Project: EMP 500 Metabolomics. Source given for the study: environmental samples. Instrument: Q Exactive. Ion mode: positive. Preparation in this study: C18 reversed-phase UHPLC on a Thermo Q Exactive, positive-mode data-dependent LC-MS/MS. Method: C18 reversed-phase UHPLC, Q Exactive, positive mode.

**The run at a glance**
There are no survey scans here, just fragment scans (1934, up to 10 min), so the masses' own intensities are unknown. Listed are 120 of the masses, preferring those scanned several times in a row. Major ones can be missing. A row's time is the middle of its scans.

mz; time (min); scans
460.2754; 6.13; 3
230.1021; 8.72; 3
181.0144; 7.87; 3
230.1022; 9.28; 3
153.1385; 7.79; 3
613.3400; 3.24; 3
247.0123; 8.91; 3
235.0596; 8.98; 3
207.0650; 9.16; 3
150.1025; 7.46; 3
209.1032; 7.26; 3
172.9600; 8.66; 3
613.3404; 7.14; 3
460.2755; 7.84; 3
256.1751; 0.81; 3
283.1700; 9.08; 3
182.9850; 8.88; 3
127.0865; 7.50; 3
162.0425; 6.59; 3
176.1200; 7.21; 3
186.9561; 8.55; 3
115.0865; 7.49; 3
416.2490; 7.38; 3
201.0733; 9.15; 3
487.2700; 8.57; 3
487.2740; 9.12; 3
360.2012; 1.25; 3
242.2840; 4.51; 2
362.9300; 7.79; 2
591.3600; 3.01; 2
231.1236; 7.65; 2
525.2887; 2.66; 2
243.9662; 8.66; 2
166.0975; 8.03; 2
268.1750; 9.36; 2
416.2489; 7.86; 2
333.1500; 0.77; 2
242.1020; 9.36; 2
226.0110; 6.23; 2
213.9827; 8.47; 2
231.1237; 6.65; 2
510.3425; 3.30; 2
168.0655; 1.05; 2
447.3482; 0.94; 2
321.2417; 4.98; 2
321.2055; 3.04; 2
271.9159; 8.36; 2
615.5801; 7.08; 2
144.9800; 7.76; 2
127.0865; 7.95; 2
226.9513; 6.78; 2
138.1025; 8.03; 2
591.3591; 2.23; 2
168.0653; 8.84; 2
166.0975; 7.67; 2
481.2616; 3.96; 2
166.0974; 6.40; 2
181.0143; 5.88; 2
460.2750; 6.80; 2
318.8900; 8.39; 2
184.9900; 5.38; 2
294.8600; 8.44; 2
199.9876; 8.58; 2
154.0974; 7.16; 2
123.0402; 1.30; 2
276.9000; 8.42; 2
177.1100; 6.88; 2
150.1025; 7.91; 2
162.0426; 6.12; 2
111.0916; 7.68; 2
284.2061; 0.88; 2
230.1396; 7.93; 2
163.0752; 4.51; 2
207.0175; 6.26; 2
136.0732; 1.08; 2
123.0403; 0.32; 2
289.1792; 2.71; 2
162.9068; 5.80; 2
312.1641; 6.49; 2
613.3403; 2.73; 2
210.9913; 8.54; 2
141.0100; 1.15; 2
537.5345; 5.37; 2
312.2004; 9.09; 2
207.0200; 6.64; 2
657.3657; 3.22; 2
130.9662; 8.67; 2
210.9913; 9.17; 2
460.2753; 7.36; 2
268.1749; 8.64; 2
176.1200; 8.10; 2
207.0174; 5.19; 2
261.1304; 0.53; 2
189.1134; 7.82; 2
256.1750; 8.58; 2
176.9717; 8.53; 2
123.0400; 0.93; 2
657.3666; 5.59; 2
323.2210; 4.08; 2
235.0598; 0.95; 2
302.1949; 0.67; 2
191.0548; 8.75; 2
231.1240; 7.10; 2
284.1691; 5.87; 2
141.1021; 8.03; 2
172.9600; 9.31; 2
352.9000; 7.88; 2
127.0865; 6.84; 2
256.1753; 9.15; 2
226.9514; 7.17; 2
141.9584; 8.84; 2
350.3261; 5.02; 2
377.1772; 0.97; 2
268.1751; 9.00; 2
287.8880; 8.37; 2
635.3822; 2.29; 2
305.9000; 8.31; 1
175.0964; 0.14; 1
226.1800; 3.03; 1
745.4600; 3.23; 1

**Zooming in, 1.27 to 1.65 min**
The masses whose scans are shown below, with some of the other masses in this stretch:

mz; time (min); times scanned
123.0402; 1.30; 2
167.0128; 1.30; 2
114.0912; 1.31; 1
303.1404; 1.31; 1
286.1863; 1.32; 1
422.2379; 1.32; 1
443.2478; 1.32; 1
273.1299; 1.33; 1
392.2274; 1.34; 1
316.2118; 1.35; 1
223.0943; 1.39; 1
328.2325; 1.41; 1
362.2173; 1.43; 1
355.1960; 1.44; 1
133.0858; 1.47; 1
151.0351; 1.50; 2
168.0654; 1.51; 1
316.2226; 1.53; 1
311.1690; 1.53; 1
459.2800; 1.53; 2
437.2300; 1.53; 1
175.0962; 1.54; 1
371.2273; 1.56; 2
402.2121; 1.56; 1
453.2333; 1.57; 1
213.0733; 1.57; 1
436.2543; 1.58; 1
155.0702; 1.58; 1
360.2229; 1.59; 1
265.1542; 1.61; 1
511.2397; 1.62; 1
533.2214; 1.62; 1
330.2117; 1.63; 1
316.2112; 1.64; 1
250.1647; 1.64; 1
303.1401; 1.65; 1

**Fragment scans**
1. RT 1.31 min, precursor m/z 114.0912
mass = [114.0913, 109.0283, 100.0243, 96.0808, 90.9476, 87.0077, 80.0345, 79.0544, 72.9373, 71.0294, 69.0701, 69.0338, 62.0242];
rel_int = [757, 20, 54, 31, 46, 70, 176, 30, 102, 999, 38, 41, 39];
Ion formula probably C6H12NO+. Some main peaks are unassigned, so the spectrum may be mixed.

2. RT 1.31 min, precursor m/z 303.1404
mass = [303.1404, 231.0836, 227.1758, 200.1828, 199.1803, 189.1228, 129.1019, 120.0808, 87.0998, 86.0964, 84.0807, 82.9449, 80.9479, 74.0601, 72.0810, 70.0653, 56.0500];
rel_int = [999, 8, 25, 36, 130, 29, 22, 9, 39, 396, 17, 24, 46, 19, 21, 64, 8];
By mass alone: 86.0964 C5H12N+, 72.0810 C4H10N+, 70.0653 C4H8N+.

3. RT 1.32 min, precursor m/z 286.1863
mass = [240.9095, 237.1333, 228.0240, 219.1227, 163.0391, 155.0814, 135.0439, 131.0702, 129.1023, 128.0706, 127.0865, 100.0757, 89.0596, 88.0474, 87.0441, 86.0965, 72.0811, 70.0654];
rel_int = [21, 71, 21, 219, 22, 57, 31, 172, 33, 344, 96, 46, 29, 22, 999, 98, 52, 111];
Ion formula probably C11H28NO7+. (p = 0.71).
Annotated peaks: m/z 87.0441 C4H7O2+; m/z 131.0702 C6H11O3+; m/z 219.1227 C10H19O5+; m/z 237.1333 C10H21O6+

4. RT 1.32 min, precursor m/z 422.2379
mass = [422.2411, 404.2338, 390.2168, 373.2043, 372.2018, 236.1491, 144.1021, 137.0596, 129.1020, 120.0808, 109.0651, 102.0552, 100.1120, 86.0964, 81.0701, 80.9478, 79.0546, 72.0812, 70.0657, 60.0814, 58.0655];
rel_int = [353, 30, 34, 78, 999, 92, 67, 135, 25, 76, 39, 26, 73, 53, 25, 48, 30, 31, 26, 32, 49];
Formula candidates: C19H36NO9+ 0.75. Assuming C19H36NO9+: fragment formulas: 372.2018 C18H30NO7+, 236.1491 C10H22NO5+, 137.0596 C8H9O2+.

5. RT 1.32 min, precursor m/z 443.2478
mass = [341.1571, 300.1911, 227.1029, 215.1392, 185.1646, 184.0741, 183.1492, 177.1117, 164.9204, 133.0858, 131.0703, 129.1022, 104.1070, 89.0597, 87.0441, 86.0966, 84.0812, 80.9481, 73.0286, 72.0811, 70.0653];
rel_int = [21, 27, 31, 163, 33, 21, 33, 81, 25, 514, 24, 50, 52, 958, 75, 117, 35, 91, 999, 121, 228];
Likely formula C20H34N4O7 ([M+H]+, ion C20H35N4O7+). A better scan would help confirm this. (p = 0.89).
Annotated peaks: m/z 70.0653 C4H8N+; m/z 72.0811 C4H10N+; m/z 73.0286 C3H5O2+; m/z 86.0966 C5H12N+; m/z 87.0441 C4H7O2+; m/z 89.0597 C4H9O2+; m/z 104.1070 C5H14NO+; m/z 129.1022 C6H13N2O+; m/z 177.1117 C8H17O4+; m/z 215.1392 C10H19N2O3+

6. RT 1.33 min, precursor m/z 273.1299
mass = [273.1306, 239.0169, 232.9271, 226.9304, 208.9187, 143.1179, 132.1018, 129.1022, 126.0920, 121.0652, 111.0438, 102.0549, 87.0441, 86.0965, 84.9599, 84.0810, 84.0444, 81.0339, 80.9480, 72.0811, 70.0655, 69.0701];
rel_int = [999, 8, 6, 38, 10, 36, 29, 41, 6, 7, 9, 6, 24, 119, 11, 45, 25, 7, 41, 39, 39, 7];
By mass alone: 121.0652 C8H9O+, 87.0441 C4H7O2+, 81.0339 C5H5O+, 72.0811 C4H10N+, 70.0655 C4H8N+, 69.0701 C5H9+.

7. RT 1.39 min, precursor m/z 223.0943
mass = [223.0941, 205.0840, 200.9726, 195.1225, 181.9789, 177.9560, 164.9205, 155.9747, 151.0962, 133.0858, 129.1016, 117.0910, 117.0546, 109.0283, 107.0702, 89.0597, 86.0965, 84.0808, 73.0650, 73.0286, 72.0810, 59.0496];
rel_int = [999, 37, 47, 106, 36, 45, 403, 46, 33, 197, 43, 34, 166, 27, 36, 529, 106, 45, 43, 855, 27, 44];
By mass alone: 117.0546 C5H9O3+, 89.0597 C4H9O2+, 86.0965 C5H12N+, 84.0808 C5H10N+, 73.0650 C4H9O+, 73.0286 C3H5O2+, 59.0496 C3H7O+.

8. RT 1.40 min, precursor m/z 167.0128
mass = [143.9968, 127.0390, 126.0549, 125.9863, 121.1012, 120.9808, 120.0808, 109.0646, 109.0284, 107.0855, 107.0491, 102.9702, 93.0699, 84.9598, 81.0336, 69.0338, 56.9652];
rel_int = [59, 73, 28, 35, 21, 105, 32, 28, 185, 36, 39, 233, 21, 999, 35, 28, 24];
Probably not a sample metabolite as such: calcium adduct ion, CaC5H7N2O2+. (p = 0.61)

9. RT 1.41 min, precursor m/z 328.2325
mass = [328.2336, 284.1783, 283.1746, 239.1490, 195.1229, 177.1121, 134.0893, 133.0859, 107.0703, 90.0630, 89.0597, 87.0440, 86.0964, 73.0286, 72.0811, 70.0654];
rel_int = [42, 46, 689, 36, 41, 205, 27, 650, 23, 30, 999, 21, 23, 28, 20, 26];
Tentatively CCOCCOCCOCCOCCOCCOCCO (C14H30O7, [M+NH4]+). (p = 0.62). Class: Organooxygen compounds.
Annotated peaks: m/z 89.0597 C4H9O2+; m/z 177.1121 C8H17O4+; m/z 195.1229 C8H19O5+ loss of C6H15NO2; m/z 283.1746 C12H27O7+ loss of C2H7N; m/z 328.2336 precursor
Ranked candidates for C14H30O7 [M+NH4]+: 0.62 CCOCCOCCOCCOCCOCCOCCO; 0.38 none of these

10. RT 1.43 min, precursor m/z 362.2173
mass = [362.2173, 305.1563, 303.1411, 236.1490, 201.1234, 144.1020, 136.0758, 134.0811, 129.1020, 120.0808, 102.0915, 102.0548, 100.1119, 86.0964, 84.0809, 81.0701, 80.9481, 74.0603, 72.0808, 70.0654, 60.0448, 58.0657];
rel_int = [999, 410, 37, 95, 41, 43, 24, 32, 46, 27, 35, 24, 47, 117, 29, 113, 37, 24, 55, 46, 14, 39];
By mass alone: 144.1020 C7H14NO2+, 136.0758 C8H10NO+, 134.0811 C5H12NO3+, 120.0808 C8H10N+, 102.0915 C5H12NO+, 102.0548 C4H8NO2+, 100.1119 C6H14N+, 86.0964 C5H12N+, 84.0809 C5H10N+, 81.0701 C6H9+, 74.0603 C3H8NO+, 72.0808 C4H10N+, 70.0654 C4H8N+, 58.0657 C3H8N+.

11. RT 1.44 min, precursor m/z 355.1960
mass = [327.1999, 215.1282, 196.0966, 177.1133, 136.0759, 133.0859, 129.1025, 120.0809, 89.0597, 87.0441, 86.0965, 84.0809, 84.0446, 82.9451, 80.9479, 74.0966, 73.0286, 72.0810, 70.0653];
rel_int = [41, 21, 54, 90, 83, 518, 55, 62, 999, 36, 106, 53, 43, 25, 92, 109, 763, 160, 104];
By mass alone: 136.0759 C8H10NO+, 129.1025 C6H13N2O+, 120.0809 C8H10N+, 89.0597 C4H9O2+, 86.0965 C5H12N+, 84.0809 C5H10N+, 74.0966 C4H12N+, 73.0286 C3H5O2+, 72.0810 C4H10N+, 70.0653 C4H8N+.

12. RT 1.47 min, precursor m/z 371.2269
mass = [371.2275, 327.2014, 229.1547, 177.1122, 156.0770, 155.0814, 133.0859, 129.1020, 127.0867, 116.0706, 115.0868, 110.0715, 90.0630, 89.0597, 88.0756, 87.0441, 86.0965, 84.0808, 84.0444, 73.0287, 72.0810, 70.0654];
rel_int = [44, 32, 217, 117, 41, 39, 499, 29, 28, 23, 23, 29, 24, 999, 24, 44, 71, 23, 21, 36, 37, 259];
By mass alone: 89.0597 C4H9O2+, 86.0965 C5H12N+, 70.0654 C4H8N+.

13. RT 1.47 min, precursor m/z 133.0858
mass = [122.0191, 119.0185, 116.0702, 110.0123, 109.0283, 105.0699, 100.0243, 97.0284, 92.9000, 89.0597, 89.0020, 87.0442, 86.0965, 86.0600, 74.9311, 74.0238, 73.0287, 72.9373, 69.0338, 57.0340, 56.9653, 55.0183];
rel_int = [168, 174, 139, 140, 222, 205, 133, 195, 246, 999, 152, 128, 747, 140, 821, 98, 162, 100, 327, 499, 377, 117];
Precursor loses C2H6O to 87.0442. By mass alone: 89.0597 C4H9O2+, 87.0442 C4H7O2+, 86.0600 C4H8NO+, 74.0238 C2H4NO2+, 73.0287 C3H5O2+, 57.0340 C3H5O+.

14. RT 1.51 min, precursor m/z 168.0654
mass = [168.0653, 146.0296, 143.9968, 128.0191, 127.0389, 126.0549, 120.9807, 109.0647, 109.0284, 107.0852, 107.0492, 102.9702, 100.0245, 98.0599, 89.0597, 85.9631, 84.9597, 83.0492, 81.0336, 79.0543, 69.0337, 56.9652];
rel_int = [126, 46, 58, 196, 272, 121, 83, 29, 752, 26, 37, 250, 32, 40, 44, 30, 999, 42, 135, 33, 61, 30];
Composition C8H10NO3+; not identified further. Some main peaks are unassigned, so the spectrum may be mixed.

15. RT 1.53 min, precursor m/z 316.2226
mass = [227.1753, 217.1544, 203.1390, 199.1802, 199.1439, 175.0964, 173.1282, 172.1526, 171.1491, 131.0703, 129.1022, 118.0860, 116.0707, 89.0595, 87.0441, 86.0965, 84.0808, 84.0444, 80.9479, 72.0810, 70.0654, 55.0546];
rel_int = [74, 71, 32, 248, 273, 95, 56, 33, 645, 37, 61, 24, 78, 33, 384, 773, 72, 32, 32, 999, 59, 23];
Tentatively CC(C)C(N)C(=O)NC(C(=O)NC(C(=O)O)C(C)C)C(C)C or a related isomer (C15H29N3O4, [M+H]+). (p = 0.68). Class: Polypeptides.
Annotated peaks: m/z 70.0654 C4H8N+; m/z 72.0810 C4H10N+; m/z 84.0808 C5H10N+; m/z 86.0965 C5H12N+; m/z 87.0441 C4H7O2+; m/z 116.0707 C5H10NO2+; m/z 129.1022 C6H13N2O+ loss of C9H17NO3; m/z 171.1491 C9H19N2O+ loss of C6H11NO3; m/z 173.1282 C8H17N2O2+ loss of C7H13NO2; m/z 175.0964 C8H15O4+ loss of C7H15N3; m/z 199.1439 C10H19N2O2+ loss of C5H11NO2; m/z 199.1802 C11H23N2O+ loss of C4H7NO3; m/z 217.1544 C10H21N2O3+ loss of C5H9NO; m/z 227.1753 C12H23N2O2+ loss of C3H7NO2

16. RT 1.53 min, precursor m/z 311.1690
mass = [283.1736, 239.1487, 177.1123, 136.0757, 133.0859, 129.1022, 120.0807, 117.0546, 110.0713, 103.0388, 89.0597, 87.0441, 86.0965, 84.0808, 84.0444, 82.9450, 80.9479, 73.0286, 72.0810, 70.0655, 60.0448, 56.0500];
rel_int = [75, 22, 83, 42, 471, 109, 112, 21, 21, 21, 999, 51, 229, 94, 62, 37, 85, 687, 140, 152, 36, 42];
By mass alone: 129.1022 C6H13N2O+, 89.0597 C4H9O2+, 87.0441 C4H7O2+, 86.0965 C5H12N+, 84.0808 C5H10N+, 84.0444 C4H6NO+, 73.0286 C3H5O2+, 72.0810 C4H10N+, 70.0655 C4H8N+.

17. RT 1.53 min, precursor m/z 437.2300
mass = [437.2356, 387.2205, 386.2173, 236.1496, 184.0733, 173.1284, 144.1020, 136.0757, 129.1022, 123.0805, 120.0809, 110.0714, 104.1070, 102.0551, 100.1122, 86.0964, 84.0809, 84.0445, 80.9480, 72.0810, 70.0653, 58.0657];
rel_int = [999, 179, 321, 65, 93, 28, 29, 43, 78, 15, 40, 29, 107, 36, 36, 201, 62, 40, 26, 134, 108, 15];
By mass alone: 173.1284 C8H17N2O2+, 144.1020 C7H14NO2+, 136.0757 C8H10NO+, 129.1022 C6H13N2O+, 120.0809 C8H10N+, 110.0714 C5H8N3+, 104.1070 C5H14NO+, 102.0551 C4H8NO2+, 100.1122 C6H14N+, 86.0964 C5H12N+, 84.0809 C5H10N+, 84.0445 C4H6NO+, 72.0810 C4H10N+, 70.0653 C4H8N+.

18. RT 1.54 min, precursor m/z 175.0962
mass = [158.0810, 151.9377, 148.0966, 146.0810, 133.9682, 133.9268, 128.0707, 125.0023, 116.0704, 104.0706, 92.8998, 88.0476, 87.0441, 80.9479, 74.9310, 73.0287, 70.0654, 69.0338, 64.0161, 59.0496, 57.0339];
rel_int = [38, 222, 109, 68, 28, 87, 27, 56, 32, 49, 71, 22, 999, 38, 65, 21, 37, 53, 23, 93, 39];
Likely formula C8H14O4 ([M+H]+, ion C8H15O4+). (p = 0.74).
Annotated peaks: m/z 59.0496 C3H7O+ loss of C5H8O3; m/z 69.0338 C4H5O+ loss of C4H10O3; m/z 87.0441 C4H7O2+ loss of C4H8O2
Ranked candidates for C8H14O4 [M+H]+: 0.35 Fructone, CCOC(=O)CC1(C)OCCO1; 0.13 propyl 1,4-dioxane-2-carboxylate, CCCOC(=O)C1COCCO1; 0.04 propan-2-yl 1,4-dioxane-2-carboxylate, CC(C)OC(=O)C1COCCO1; 0.48 none of these

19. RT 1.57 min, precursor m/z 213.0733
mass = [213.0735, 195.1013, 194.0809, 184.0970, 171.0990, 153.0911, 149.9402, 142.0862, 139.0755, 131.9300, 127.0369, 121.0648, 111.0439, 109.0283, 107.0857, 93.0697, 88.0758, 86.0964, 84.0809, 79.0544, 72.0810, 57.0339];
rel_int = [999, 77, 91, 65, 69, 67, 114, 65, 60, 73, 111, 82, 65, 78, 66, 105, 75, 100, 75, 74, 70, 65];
By mass alone: 57.0339 C3H5O+.

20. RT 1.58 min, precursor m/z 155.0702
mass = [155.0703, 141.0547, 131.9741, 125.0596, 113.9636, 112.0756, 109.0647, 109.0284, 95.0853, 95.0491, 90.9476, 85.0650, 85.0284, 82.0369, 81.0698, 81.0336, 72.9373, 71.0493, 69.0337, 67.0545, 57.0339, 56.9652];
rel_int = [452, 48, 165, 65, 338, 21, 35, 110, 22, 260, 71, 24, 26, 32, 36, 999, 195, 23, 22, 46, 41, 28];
Composition C8H11O3+; not identified further. A better scan would help confirm this. (p = 0.97).
Annotated peaks: m/z 57.0339 C3H5O+ loss of C5H6O2; m/z 67.0545 C5H7+ loss of C3H4O3; m/z 81.0336 C5H5O+ loss of C3H6O2; m/z 95.0491 C6H7O+ loss of C2H4O2; m/z 109.0284 C6H5O2+ loss of C2H6O; m/z 125.0596 C7H9O2+ loss of CH2O; m/z 141.0547 C7H9O3+ loss of CH2; m/z 155.0703 precursor
Ranked candidates for C8H10O3 [M+H]+: 0.15 methyl 3-(furan-2-yl)propanoate, COC(=O)CCc1ccco1; 0.85 none of these

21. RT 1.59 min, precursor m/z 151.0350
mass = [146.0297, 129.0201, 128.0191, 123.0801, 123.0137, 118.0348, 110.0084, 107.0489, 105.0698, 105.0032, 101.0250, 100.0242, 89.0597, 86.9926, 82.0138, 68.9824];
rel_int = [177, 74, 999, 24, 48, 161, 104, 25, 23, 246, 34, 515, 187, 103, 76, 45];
Probably not a sample metabolite as such: magnesium adduct ion, MgC5H7N2O2+. (p = 0.79)

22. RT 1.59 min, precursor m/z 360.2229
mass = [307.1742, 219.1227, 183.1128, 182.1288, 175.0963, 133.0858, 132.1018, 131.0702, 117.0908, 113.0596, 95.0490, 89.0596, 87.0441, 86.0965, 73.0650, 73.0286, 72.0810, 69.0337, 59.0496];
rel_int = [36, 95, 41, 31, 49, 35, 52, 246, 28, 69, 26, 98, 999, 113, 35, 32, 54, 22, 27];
Ion formula probably C14H34NO9+. (p = 0.58).
Annotated peaks: m/z 87.0441 C4H7O2+; m/z 89.0596 C4H9O2+; m/z 113.0596 C6H9O2+; m/z 131.0702 C6H11O3+; m/z 175.0963 C8H15O4+

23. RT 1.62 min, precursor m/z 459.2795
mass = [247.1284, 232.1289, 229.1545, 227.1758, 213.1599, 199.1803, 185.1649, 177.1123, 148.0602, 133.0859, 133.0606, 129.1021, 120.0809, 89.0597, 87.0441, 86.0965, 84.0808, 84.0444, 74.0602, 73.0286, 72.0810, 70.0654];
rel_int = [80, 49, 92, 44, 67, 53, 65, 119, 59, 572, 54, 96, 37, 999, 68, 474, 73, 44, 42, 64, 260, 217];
By mass alone: 129.1021 C6H13N2O+, 89.0597 C4H9O2+, 87.0441 C4H7O2+, 86.0965 C5H12N+, 84.0808 C5H10N+, 73.0286 C3H5O2+, 72.0810 C4H10N+, 70.0654 C4H8N+.

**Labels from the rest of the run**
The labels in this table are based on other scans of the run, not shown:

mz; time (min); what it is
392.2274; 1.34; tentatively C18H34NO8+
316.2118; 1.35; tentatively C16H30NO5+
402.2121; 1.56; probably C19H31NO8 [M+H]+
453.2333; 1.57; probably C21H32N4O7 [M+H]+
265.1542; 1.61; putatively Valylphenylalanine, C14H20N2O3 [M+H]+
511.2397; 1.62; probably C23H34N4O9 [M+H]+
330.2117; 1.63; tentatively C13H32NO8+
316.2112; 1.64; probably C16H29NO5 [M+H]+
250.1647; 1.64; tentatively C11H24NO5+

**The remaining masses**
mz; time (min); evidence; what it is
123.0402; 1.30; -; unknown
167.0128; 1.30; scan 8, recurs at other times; probably a calcium adduct ion (perhaps background, or a peak's tail)
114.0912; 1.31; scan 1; tentatively C6H12NO+ (the spectrum may be mixed)
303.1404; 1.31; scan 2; unknown
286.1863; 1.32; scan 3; tentatively C11H28NO7+
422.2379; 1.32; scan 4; unknown
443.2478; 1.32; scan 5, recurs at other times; probably C20H34N4O7 [M+H]+ (perhaps background, or a peak's tail)
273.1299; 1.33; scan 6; unknown
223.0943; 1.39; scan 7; unknown
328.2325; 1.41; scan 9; tentatively CCOCCOCCOCCOCCOCCOCCO, C14H30O7 [M+NH4]+, usually a lab contaminant
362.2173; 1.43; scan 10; unknown
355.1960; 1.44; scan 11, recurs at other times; unknown (perhaps background, or a peak's tail)
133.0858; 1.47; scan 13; unknown
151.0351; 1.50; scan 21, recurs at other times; probably a magnesium adduct ion (perhaps background, or a peak's tail)
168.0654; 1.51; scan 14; probably C8H10NO3+ (the spectrum may be mixed)
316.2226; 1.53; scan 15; tentatively CC(C)C(N)C(=O)NC(C(=O)NC(C(=O)O)C(C)C)C(C)C or an isomer, C15H29N3O4 [M+H]+
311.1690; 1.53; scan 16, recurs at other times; unknown (perhaps background, or a peak's tail)
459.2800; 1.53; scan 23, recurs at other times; unknown (perhaps background, or a peak's tail)
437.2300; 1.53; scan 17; unknown
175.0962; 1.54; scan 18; probably C8H14O4 [M+H]+
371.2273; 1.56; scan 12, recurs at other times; unknown (perhaps background, or a peak's tail)
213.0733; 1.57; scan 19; unknown
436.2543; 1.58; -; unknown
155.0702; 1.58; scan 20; probably C8H11O3+
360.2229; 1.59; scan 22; tentatively C14H34NO9+
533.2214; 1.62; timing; probably [M+Na]+ of the molecule that gives 511.2397 (C23H34N4O9)
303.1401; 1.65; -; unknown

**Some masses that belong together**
- At 1.62 min, 2 masses probably come from one molecule, C23H34N4O9: 511.2397 [M+H]+ and 533.2214 [M+Na]+.